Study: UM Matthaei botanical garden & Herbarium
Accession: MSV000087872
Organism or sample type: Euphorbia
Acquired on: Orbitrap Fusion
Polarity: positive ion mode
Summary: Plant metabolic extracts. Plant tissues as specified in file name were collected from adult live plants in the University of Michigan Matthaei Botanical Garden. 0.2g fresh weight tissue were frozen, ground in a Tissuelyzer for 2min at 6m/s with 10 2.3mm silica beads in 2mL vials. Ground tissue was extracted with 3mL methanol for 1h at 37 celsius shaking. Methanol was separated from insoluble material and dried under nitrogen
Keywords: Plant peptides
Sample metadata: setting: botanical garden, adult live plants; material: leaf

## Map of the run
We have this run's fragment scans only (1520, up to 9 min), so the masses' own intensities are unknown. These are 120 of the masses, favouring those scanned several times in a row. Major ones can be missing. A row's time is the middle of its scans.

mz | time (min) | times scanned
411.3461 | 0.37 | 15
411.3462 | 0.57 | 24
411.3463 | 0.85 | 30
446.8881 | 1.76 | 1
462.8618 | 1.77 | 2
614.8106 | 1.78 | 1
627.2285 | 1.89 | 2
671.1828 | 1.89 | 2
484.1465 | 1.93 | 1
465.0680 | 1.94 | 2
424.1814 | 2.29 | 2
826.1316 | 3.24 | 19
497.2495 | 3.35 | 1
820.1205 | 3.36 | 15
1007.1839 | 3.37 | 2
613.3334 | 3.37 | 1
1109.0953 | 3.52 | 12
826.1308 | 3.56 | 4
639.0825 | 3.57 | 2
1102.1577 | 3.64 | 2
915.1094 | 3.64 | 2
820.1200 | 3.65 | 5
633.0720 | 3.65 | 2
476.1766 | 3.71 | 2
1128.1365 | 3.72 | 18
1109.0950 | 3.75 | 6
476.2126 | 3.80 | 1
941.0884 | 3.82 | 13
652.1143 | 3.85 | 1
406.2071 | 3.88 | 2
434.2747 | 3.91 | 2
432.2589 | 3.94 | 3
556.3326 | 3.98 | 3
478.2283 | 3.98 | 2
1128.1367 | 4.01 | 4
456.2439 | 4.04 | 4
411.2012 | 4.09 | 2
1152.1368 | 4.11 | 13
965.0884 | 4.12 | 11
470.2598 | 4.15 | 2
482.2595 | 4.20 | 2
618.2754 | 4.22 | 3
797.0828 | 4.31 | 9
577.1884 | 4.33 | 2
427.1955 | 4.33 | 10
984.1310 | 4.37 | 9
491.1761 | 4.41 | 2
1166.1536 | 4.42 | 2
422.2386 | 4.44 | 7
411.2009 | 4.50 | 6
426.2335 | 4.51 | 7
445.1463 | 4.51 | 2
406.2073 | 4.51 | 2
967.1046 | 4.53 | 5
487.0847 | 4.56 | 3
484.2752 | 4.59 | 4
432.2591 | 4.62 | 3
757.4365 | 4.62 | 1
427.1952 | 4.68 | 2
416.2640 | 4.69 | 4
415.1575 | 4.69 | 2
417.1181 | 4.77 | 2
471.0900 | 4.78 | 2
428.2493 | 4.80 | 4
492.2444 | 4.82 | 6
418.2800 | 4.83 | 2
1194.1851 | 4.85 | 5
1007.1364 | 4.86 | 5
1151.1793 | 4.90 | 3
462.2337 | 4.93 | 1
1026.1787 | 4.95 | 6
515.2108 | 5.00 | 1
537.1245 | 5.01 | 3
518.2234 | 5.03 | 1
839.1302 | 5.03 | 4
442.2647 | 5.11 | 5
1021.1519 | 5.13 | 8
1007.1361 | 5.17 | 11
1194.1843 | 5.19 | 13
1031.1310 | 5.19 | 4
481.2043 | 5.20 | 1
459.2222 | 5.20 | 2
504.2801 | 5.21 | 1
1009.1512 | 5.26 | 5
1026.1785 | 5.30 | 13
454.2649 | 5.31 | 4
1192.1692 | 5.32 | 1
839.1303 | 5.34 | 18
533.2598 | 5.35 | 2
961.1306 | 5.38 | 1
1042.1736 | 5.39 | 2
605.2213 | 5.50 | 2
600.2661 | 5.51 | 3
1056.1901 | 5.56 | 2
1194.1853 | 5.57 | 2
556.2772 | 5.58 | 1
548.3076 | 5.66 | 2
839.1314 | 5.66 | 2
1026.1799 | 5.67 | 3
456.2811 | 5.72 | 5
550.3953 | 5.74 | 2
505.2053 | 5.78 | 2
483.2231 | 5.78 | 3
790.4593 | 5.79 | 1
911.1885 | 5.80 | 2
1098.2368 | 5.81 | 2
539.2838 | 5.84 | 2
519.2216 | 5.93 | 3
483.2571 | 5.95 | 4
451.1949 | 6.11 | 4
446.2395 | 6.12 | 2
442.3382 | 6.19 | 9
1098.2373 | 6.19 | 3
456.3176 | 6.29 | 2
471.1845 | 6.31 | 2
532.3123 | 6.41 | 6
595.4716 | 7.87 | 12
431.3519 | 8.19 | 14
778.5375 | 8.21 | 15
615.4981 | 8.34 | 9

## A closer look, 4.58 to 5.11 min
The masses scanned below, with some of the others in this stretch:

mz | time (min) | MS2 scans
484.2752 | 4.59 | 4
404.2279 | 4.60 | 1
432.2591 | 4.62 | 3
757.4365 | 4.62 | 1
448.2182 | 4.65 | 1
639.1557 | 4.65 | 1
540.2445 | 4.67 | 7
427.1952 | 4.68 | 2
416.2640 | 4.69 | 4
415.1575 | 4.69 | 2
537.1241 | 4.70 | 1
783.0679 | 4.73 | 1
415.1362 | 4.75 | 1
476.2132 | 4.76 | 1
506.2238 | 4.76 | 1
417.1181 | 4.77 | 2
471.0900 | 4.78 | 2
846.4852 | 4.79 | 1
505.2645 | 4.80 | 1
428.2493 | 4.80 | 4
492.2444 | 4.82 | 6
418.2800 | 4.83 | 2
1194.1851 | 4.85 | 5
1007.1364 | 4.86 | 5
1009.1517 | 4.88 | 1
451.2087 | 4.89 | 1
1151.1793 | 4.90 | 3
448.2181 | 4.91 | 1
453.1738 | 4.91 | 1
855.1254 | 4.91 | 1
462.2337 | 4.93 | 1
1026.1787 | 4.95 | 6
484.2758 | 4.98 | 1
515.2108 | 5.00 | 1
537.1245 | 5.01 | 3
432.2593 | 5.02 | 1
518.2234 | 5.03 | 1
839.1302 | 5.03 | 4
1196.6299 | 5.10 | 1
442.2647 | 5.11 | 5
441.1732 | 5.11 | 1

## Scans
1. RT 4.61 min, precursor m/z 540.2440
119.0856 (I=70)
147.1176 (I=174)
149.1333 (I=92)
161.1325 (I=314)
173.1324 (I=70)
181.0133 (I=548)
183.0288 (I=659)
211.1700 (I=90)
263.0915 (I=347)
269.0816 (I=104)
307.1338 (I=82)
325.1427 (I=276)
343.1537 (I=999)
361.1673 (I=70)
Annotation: Tentative composition C26H38NO11+. Confidence 0.86.
Peaks:
- m/z 343.1537 C20H23O5+
- m/z 269.0816 C16H13O4+
- m/z 263.0915 C14H15O5+
- m/z 211.1700 C13H23O2+
- m/z 183.0288 C8H7O5+
- m/z 181.0133 C8H5O5+
- m/z 173.1324 C13H17+
- m/z 161.1325 C12H17+
- m/z 149.1333 C11H17+
- m/z 147.1176 C11H15+
- m/z 119.0856 C9H11+

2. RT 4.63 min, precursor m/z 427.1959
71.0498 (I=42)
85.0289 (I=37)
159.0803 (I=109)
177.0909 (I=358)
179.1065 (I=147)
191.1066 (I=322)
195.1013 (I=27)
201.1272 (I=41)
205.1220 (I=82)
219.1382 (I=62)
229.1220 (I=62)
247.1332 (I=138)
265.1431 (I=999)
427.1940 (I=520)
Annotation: Ion C21H31O9+, likely [M+H]+ of C21H30O9; structure open. Confidence 0.83.
Peaks:
- m/z 427.1940 C21H31O9+ (precursor)
- m/z 265.1431 C15H21O4+
- m/z 247.1332 C15H19O3+
- m/z 229.1220 C15H17O2+
- m/z 219.1382 C14H19O2+
- m/z 205.1220 C13H17O2+
- m/z 201.1272 C14H17O+
- m/z 191.1066 C12H15O2+
- m/z 179.1065 C11H15O2+
- m/z 177.0909 C11H13O2+
- m/z 159.0803 C11H11O+
- m/z 71.0498 C4H7O+

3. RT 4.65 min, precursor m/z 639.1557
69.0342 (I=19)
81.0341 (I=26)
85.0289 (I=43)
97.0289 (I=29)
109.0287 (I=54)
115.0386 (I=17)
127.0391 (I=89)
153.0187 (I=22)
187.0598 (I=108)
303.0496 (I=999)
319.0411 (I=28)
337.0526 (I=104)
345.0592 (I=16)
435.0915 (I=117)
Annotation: Ion C28H31O17+, likely [M+H]+ of C28H30O17; structure open. Confidence 0.96.
Ranked candidates for C28H30O17 [M+H]+:
- CC(=O)OCC1OC(Oc2c(-c3ccc(O)c(O)c3)oc3cc(O)cc(O)c3c2=O)C(OC2OCC(O)C(O)C2O)C(O)C1O (in silico) 0.15
- other 0.85
Peaks:
- m/z 435.0915 C20H19O11+
- m/z 303.0496 C15H11O7+
- m/z 187.0598 C8H11O5+
- m/z 127.0391 C6H7O3+
- m/z 109.0287 C6H5O2+
- m/z 85.0289 C4H5O2+

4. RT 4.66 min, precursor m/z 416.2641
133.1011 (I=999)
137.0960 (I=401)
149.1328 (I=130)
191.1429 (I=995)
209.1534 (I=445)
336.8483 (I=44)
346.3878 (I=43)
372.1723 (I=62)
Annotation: Ion C21H38NO7+, likely [M+NH4]+ of C21H34O7; structure open. Confidence 0.74.
Peaks:
- m/z 209.1534 C13H21O2+
- m/z 191.1429 C13H19O+
- m/z 149.1328 C11H17+
- m/z 137.0960 C9H13O+
- m/z 133.1011 C10H13+

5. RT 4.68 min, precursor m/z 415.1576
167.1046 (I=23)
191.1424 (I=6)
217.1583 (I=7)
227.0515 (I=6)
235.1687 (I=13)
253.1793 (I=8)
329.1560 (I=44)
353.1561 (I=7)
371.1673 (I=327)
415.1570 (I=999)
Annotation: Ion C17H28NaO10+, likely [M+Na]+ of C17H28O10; structure open. Confidence 0.97.
Peaks:
- m/z 415.1570 C17H28NaO10+ (precursor)
- m/z 371.1673 C16H28NaO8+ loss of CO2
- m/z 329.1560 C14H26NaO7+ loss of C3H2O3
- m/z 167.1046 C8H16NaO2+

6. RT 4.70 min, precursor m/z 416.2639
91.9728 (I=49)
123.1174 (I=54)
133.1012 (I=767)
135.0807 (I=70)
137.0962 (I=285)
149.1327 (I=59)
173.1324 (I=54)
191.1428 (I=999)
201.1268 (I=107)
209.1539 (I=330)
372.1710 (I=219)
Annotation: Ion C21H38NO7+, likely [M+NH4]+ of C21H34O7; structure open. Confidence 0.73.
Peaks:
- m/z 209.1539 C13H21O2+
- m/z 201.1268 C14H17O+
- m/z 191.1428 C13H19O+
- m/z 173.1324 C13H17+
- m/z 149.1327 C11H17+
- m/z 137.0962 C9H13O+
- m/z 135.0807 C9H11O+
- m/z 133.1012 C10H13+
- m/z 123.1174 C9H15+

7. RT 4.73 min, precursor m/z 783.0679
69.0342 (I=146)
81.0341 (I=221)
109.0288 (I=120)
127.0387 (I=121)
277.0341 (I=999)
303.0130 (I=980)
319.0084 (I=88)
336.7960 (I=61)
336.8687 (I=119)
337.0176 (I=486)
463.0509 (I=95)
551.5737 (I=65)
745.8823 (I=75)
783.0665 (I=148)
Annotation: Ion C34H23O22+, likely [M+H]+ of C34H22O22; structure open. Confidence 0.71.
Peaks:
- m/z 783.0665 C34H23O22+ (precursor)
- m/z 463.0509 C20H15O13+
- m/z 337.0176 C14H9O10+
- m/z 277.0341 C13H9O7+
- m/z 127.0387 C6H7O3+
- m/z 109.0288 C6H5O2+
- m/z 81.0341 C5H5O+
- m/z 69.0342 C4H5O+

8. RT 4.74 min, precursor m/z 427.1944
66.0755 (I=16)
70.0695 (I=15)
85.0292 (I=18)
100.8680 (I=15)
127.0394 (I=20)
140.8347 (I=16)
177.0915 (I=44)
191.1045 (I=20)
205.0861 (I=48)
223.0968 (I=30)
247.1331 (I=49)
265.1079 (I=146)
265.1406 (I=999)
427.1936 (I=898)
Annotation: Tentative composition C19H32NaO9+. Confidence 0.84.
Peaks:
- m/z 427.1936 C19H32NaO9+ (precursor)
- m/z 265.1406 C13H22NaO4+
- m/z 205.0861 C12H13O3+
- m/z 177.0915 C11H13O2+

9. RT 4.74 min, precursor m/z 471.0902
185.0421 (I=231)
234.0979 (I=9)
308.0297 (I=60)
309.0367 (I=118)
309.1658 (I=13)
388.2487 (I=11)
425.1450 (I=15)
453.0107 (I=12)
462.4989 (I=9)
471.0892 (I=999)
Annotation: [M+Na]+ of C21H20O11; probably Kaempferol-3-O-glucoside, O=c1c(OC2OC(CO)C(O)C(O)C2O)c(-c2ccc(O)cc2)oc2cc(O)cc(O)c12 or a near isomer. Confidence 0.80.
Peaks:
- m/z 471.0892 C21H20NaO11+ (precursor)
- m/z 309.0367 C15H10NaO6+
- m/z 308.0297 C15H9NaO6+•
- m/z 185.0421 C6H10NaO5+

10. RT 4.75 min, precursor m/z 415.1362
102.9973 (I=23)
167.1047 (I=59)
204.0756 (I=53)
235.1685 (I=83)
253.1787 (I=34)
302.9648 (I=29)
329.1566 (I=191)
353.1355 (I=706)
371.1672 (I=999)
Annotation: Tentative composition C20H24NaO8+.

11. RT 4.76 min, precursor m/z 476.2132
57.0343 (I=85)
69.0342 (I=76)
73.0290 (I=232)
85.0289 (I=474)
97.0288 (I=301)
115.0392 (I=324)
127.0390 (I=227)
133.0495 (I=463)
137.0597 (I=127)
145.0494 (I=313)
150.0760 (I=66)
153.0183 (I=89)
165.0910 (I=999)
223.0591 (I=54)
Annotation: Ion C21H34NO11+, likely [M+NH4]+ of C21H30O11; structure open. Confidence 0.99.
Ranked candidates for C21H30O11 [M+NH4]+:
- Gein, C=CCc1ccc(OC2OC(COC3OCC(O)C(O)C3O)C(O)C(O)C2O)c(OC)c1 0.44
- other 0.56
Peaks:
- m/z 223.0591 C11H11O5+
- m/z 165.0910 C10H13O2+
- m/z 153.0183 C7H5O4+
- m/z 150.0760 C5H12NO4+
- m/z 145.0494 C6H9O4+
- m/z 137.0597 C8H9O2+
- m/z 133.0495 C5H9O4+
- m/z 127.0390 C6H7O3+
- m/z 115.0392 C5H7O3+
- m/z 97.0288 C5H5O2+
- m/z 85.0289 C4H5O2+
- m/z 73.0290 C3H5O2+
- m/z 69.0342 C4H5O+
- m/z 57.0343 C3H5O+

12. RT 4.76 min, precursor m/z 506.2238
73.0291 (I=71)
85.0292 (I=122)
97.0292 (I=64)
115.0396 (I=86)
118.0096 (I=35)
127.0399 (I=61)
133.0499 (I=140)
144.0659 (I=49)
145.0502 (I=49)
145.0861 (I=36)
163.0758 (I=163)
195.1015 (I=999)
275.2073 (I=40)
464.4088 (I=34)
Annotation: Level 3: related to the [M+NH4]+ ion of Gaultherin, COC(=O)c1ccccc1OC1OC(COC2OCC(O)C(O)C2O)C(O)C(O)C1O, with +C3H6 (+42.0470 Da). (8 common, 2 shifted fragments) So [M+NH4]+ of C22H32O12. Treat the relationship as a lead only.
Peaks:
- m/z 195.1015 C11H15O3+
- m/z 163.0758 C10H11O2+
- m/z 145.0502 C6H9O4+
- m/z 133.0499 C5H9O4+
- m/z 127.0399 C6H7O3+
- m/z 115.0396 C5H7O3+
- m/z 97.0292 C5H5O2+
- m/z 85.0292 C4H5O2+
- m/z 73.0291 C3H5O2+

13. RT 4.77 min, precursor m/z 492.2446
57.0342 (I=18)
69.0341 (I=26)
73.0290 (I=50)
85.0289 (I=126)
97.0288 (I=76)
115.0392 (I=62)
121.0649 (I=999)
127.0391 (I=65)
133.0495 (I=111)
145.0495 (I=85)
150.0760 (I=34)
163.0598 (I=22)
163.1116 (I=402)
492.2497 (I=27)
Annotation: Level 3: related to the [M+NH4]+ ion of 4-(4-Hydroxyphenyl)-2-butanyl 6-O-[(4xi)-alpha-L-threo-pentofuranosyl]-beta-D-glucopyranoside, CC(CCc1ccc(O)cc1)OC1OC(COC2OC(CO)C(O)C2O)C(O)C(O)C1O, with +CH2 (+14.0157 Da). (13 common, 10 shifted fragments) Ion C22H38NO11+, neutral C22H34O11. Probably one more CH2 (methylated form or homolog); the site is not known. Treat the relationship as a lead only.
Peaks:
- m/z 492.2497 C22H38NO11+ (precursor)
- m/z 163.1116 C11H15O+
- m/z 163.0598 C6H11O5+
- m/z 150.0760 C5H12NO4+
- m/z 145.0495 C6H9O4+
- m/z 133.0495 C5H9O4+
- m/z 127.0391 C6H7O3+
- m/z 121.0649 C8H9O+
- m/z 115.0392 C5H7O3+
- m/z 97.0288 C5H5O2+
- m/z 85.0289 C4H5O2+
- m/z 73.0290 C3H5O2+
- m/z 69.0341 C4H5O+

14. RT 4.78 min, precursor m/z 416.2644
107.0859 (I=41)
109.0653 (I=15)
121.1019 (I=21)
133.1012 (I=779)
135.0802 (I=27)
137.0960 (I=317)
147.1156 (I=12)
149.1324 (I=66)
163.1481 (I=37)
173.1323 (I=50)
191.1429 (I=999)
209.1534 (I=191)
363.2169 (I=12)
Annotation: Ion C21H38NO7+, likely [M+NH4]+ of C21H34O7; structure open. Confidence 0.74.
Peaks:
- m/z 209.1534 C13H21O2+
- m/z 191.1429 C13H19O+
- m/z 173.1323 C13H17+
- m/z 149.1324 C11H17+
- m/z 137.0960 C9H13O+
- m/z 133.1012 C10H13+
- m/z 107.0859 C8H11+

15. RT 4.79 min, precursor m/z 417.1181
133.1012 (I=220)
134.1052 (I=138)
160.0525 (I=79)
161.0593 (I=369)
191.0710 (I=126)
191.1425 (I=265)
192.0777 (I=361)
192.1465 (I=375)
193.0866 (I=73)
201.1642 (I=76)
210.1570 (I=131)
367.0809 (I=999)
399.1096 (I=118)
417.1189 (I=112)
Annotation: [M+H]+ of C21H20O9; a weak lead is COc1cc2ccc(=O)oc2c2c1OC(CO)C(c1ccc(O)c(OC)c1OC)O2 or something close to it. Confidence 0.51.
Peaks:
- m/z 417.1189 C21H21O9+ (precursor)
- m/z 399.1096 C21H19O8+ loss of H2O
- m/z 367.0809 C20H15O7+
- m/z 193.0866 C11H13O3+
- m/z 192.0777 C11H12O3+•
- m/z 191.0710 C11H11O3+
- m/z 161.0593 C10H9O2+
- m/z 133.1012 C10H13+

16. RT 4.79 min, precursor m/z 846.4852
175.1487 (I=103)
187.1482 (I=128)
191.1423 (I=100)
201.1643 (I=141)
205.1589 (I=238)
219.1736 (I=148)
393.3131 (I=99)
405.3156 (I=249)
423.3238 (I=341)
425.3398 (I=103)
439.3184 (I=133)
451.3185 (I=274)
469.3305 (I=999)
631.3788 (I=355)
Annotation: Composition C42H72NO16+; not identified further. Confidence 0.99.
Peaks:
- m/z 469.3305 C30H45O4+
- m/z 451.3185 C30H43O3+
- m/z 425.3398 C29H45O2+
- m/z 423.3238 C29H43O2+
- m/z 405.3156 C29H41O+
- m/z 219.1736 C15H23O+
- m/z 205.1589 C14H21O+
- m/z 201.1643 C15H21+
- m/z 191.1423 C13H19O+
- m/z 187.1482 C14H19+
- m/z 175.1487 C13H19+

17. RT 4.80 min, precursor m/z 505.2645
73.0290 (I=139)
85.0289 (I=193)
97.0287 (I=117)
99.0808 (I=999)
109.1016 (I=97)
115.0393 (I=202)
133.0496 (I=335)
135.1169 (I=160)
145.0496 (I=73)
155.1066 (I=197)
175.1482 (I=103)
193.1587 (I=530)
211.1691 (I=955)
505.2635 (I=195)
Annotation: Composition C24H41O11+; not identified further. Confidence 0.99.
Peaks:
- m/z 505.2635 C24H41O11+ (precursor)
- m/z 211.1691 C13H23O2+
- m/z 193.1587 C13H21O+
- m/z 175.1482 C13H19+
- m/z 155.1066 C9H15O2+
- m/z 145.0496 C6H9O4+
- m/z 135.1169 C10H15+
- m/z 133.0496 C5H9O4+
- m/z 115.0393 C5H7O3+
- m/z 109.1016 C8H13+
- m/z 99.0808 C6H11O+
- m/z 97.0287 C5H5O2+
- m/z 85.0289 C4H5O2+
- m/z 73.0290 C3H5O2+

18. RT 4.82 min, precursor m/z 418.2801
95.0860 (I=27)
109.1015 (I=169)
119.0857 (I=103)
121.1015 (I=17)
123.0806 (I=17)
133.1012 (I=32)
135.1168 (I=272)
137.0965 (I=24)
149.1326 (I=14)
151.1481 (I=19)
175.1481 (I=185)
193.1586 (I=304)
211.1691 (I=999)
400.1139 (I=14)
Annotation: Composition C21H40NO7+; not identified further. Confidence 0.94.
Peaks:
- m/z 211.1691 C13H23O2+
- m/z 193.1586 C13H21O+
- m/z 175.1481 C13H19+
- m/z 135.1168 C10H15+
- m/z 119.0857 C9H11+
- m/z 109.1015 C8H13+

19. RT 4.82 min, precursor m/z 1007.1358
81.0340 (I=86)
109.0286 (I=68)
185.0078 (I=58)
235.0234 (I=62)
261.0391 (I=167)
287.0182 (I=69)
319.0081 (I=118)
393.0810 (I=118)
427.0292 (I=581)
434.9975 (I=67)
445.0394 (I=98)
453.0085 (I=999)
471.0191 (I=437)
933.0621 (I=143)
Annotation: Small ions: 109.0286 C6H5O2+, 81.0340 C5H5O+.

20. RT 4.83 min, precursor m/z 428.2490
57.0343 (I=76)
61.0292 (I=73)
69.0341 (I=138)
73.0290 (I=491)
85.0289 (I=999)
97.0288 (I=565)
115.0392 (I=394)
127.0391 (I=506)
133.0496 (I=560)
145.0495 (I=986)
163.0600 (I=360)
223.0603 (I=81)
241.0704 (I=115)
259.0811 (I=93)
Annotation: Ion C18H38NO10+, likely [M+NH4]+ of C18H34O10; structure open. Confidence 0.98.
Peaks:
- m/z 223.0603 C11H11O5+
- m/z 163.0600 C6H11O5+
- m/z 145.0495 C6H9O4+
- m/z 133.0496 C5H9O4+
- m/z 127.0391 C6H7O3+
- m/z 115.0392 C5H7O3+
- m/z 97.0288 C5H5O2+
- m/z 85.0289 C4H5O2+
- m/z 73.0290 C3H5O2+
- m/z 69.0341 C4H5O+
- m/z 61.0292 C2H5O2+
- m/z 57.0343 C3H5O+

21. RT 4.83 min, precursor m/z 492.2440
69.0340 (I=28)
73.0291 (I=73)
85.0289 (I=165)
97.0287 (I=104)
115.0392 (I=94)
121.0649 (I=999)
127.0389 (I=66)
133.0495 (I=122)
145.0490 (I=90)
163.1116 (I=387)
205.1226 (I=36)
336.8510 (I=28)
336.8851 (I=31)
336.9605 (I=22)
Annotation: Ion C22H38NO11+, likely [M+NH4]+ of C22H34O11; structure open. Confidence 0.99.
Peaks:
- m/z 163.1116 C11H15O+
- m/z 145.0490 C6H9O4+
- m/z 133.0495 C5H9O4+
- m/z 127.0389 C6H7O3+
- m/z 121.0649 C8H9O+
- m/z 115.0392 C5H7O3+
- m/z 97.0287 C5H5O2+
- m/z 85.0289 C4H5O2+
- m/z 73.0291 C3H5O2+

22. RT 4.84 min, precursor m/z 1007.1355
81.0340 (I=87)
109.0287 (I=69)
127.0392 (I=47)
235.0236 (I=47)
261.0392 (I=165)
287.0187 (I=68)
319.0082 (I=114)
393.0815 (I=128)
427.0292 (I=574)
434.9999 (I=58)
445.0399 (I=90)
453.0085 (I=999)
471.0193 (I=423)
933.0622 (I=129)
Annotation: Small ions: 109.0287 C6H5O2+, 81.0340 C5H5O+.

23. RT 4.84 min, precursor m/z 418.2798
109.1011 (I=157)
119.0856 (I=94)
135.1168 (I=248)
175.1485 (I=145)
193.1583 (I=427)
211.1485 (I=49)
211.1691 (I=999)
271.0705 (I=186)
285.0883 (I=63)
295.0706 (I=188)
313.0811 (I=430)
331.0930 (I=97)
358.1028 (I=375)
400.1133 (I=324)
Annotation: Ion C21H40NO7+, likely [M+NH4]+ of C21H36O7; structure open. Confidence 0.96.
Peaks:
- m/z 211.1691 C13H23O2+
- m/z 211.1485 C16H19+
- m/z 193.1583 C13H21O+
- m/z 175.1485 C13H19+
- m/z 135.1168 C10H15+
- m/z 119.0856 C9H11+
- m/z 109.1011 C8H13+

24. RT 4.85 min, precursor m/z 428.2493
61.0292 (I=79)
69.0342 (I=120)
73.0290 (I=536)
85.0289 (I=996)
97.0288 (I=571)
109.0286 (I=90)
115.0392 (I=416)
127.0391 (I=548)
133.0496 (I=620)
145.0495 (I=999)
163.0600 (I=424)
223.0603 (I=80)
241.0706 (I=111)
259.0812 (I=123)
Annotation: Ion C18H38NO10+, likely [M+NH4]+ of C18H34O10; structure open. Confidence 0.98.
Peaks:
- m/z 223.0603 C11H11O5+
- m/z 163.0600 C6H11O5+
- m/z 145.0495 C6H9O4+
- m/z 133.0496 C5H9O4+
- m/z 127.0391 C6H7O3+
- m/z 115.0392 C5H7O3+
- m/z 109.0286 C6H5O2+
- m/z 97.0288 C5H5O2+
- m/z 85.0289 C4H5O2+
- m/z 73.0290 C3H5O2+
- m/z 69.0342 C4H5O+
- m/z 61.0292 C2H5O2+

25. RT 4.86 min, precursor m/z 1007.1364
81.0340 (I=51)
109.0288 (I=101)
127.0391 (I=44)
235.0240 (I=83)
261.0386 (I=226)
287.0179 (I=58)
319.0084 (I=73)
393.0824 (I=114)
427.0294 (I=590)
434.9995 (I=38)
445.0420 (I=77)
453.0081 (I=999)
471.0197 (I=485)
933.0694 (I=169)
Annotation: Small ions: 109.0288 C6H5O2+, 81.0340 C5H5O+.

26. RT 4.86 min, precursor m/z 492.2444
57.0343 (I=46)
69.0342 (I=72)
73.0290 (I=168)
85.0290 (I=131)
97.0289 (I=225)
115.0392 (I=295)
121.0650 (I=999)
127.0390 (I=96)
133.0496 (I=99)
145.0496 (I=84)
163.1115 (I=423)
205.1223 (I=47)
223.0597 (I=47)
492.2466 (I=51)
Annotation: Level 3: related to the [M+NH4]+ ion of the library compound, CC(CCc1ccc(O)cc1)OC1OC(COC2OCC(O)(CO)C2O)C(O)C(O)C1O, with +CH2 (+14.0157 Da). (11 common, 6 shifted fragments) Likely C22H34O11, observed as [M+NH4]+. The formula is firmer than the structure.
Peaks:
- m/z 492.2466 C22H38NO11+ (precursor)
- m/z 205.1223 C13H17O2+
- m/z 163.1115 C11H15O+
- m/z 145.0496 C6H9O4+
- m/z 133.0496 C5H9O4+
- m/z 127.0390 C6H7O3+
- m/z 121.0650 C8H9O+
- m/z 115.0392 C5H7O3+
- m/z 97.0289 C5H5O2+
- m/z 85.0290 C4H5O2+
- m/z 73.0290 C3H5O2+
- m/z 69.0342 C4H5O+
- m/z 57.0343 C3H5O+

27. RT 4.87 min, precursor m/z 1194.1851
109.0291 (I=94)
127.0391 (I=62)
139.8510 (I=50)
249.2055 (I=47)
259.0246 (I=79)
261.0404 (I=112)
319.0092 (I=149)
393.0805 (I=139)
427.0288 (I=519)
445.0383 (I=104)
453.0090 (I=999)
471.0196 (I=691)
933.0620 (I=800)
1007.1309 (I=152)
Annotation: Small ions: 127.0391 C6H7O3+, 109.0291 C6H5O2+.

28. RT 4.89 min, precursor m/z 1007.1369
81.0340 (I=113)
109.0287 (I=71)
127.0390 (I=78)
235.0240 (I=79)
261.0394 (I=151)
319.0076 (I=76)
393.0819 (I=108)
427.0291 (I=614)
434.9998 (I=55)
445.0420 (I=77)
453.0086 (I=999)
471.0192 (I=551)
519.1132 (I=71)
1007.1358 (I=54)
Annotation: Small ions: 127.0390 C6H7O3+, 109.0287 C6H5O2+, 81.0340 C5H5O+.

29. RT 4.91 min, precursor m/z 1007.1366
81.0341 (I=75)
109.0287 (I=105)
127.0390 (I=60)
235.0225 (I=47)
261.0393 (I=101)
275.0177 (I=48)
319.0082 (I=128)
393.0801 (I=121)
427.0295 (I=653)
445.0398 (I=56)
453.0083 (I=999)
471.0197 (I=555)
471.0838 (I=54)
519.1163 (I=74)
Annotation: Small ions: 127.0390 C6H7O3+, 109.0287 C6H5O2+, 81.0341 C5H5O+.

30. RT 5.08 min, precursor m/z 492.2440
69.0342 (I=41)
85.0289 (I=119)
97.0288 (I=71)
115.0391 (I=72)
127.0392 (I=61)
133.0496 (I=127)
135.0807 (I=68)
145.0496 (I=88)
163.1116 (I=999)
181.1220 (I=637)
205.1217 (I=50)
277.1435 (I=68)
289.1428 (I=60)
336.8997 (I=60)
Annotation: Ion C22H38NO11+, likely [M+NH4]+ of C22H34O11; structure open. Confidence 0.94.
Peaks:
- m/z 205.1217 C13H17O2+
- m/z 181.1220 C11H17O2+
- m/z 163.1116 C11H15O+
- m/z 145.0496 C6H9O4+
- m/z 135.0807 C9H11O+
- m/z 133.0496 C5H9O4+
- m/z 127.0392 C6H7O3+
- m/z 115.0391 C5H7O3+
- m/z 97.0288 C5H5O2+
- m/z 85.0289 C4H5O2+
- m/z 69.0342 C4H5O+

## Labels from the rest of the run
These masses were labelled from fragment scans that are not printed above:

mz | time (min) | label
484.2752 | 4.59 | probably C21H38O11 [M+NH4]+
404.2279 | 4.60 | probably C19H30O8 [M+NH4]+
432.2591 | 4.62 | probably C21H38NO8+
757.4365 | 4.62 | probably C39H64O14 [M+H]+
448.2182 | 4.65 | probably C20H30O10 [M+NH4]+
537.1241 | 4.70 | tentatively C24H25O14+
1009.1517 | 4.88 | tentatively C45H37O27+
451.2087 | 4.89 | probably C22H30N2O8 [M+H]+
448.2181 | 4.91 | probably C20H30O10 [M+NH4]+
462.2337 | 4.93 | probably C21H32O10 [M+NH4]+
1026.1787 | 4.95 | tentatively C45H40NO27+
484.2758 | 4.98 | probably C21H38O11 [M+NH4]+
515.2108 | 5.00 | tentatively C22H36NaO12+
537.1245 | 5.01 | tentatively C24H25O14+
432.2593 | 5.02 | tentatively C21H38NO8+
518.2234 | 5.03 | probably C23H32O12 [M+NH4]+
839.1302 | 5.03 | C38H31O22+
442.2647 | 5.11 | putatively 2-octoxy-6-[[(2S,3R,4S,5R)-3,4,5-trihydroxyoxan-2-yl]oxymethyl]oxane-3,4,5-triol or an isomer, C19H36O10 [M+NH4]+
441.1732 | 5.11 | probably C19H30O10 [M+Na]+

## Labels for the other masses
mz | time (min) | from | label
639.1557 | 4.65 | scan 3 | probably C28H30O17 [M+H]+
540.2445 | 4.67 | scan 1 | tentatively C26H38NO11+
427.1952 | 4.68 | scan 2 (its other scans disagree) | probably C21H30O9 [M+H]+
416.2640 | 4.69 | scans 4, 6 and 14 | probably C21H34O7 [M+NH4]+
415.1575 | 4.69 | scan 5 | probably C17H28O10 [M+Na]+
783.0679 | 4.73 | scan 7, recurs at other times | probably C34H22O22 [M+H]+ (perhaps background, or a peak's tail)
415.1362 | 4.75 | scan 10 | tentatively C20H24NaO8+
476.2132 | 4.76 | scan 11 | probably C21H30O11 [M+NH4]+
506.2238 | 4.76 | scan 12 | probably C22H32O12 [M+NH4]+
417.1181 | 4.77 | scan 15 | tentatively COc1cc2ccc(=O)oc2c2c1OC(CO)C(c1ccc(O)c(OC)c1OC)O2 or an isomer, C21H20O9 [M+H]+
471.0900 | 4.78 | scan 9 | likely Kaempferol-3-O-glucoside or an isomer, C21H20O11 [M+Na]+
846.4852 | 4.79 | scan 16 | C42H72NO16+
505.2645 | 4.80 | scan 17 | C24H41O11+
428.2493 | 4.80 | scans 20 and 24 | probably C18H34O10 [M+NH4]+
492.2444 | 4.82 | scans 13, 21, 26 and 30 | probably C22H34O11 [M+NH4]+
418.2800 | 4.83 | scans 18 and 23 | probably C21H36O7 [M+NH4]+
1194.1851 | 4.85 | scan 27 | unassigned
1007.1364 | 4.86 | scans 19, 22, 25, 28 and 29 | unassigned
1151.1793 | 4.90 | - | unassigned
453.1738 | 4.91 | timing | probably [M+Na]+ of the molecule that gives 448.2181 (C20H30O10)
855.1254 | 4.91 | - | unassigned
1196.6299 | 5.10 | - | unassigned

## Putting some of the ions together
- At 4.91 min, 2 masses probably come from one molecule, C20H30O10: 448.2181 [M+NH4]+ and 453.1738 [M+Na]+.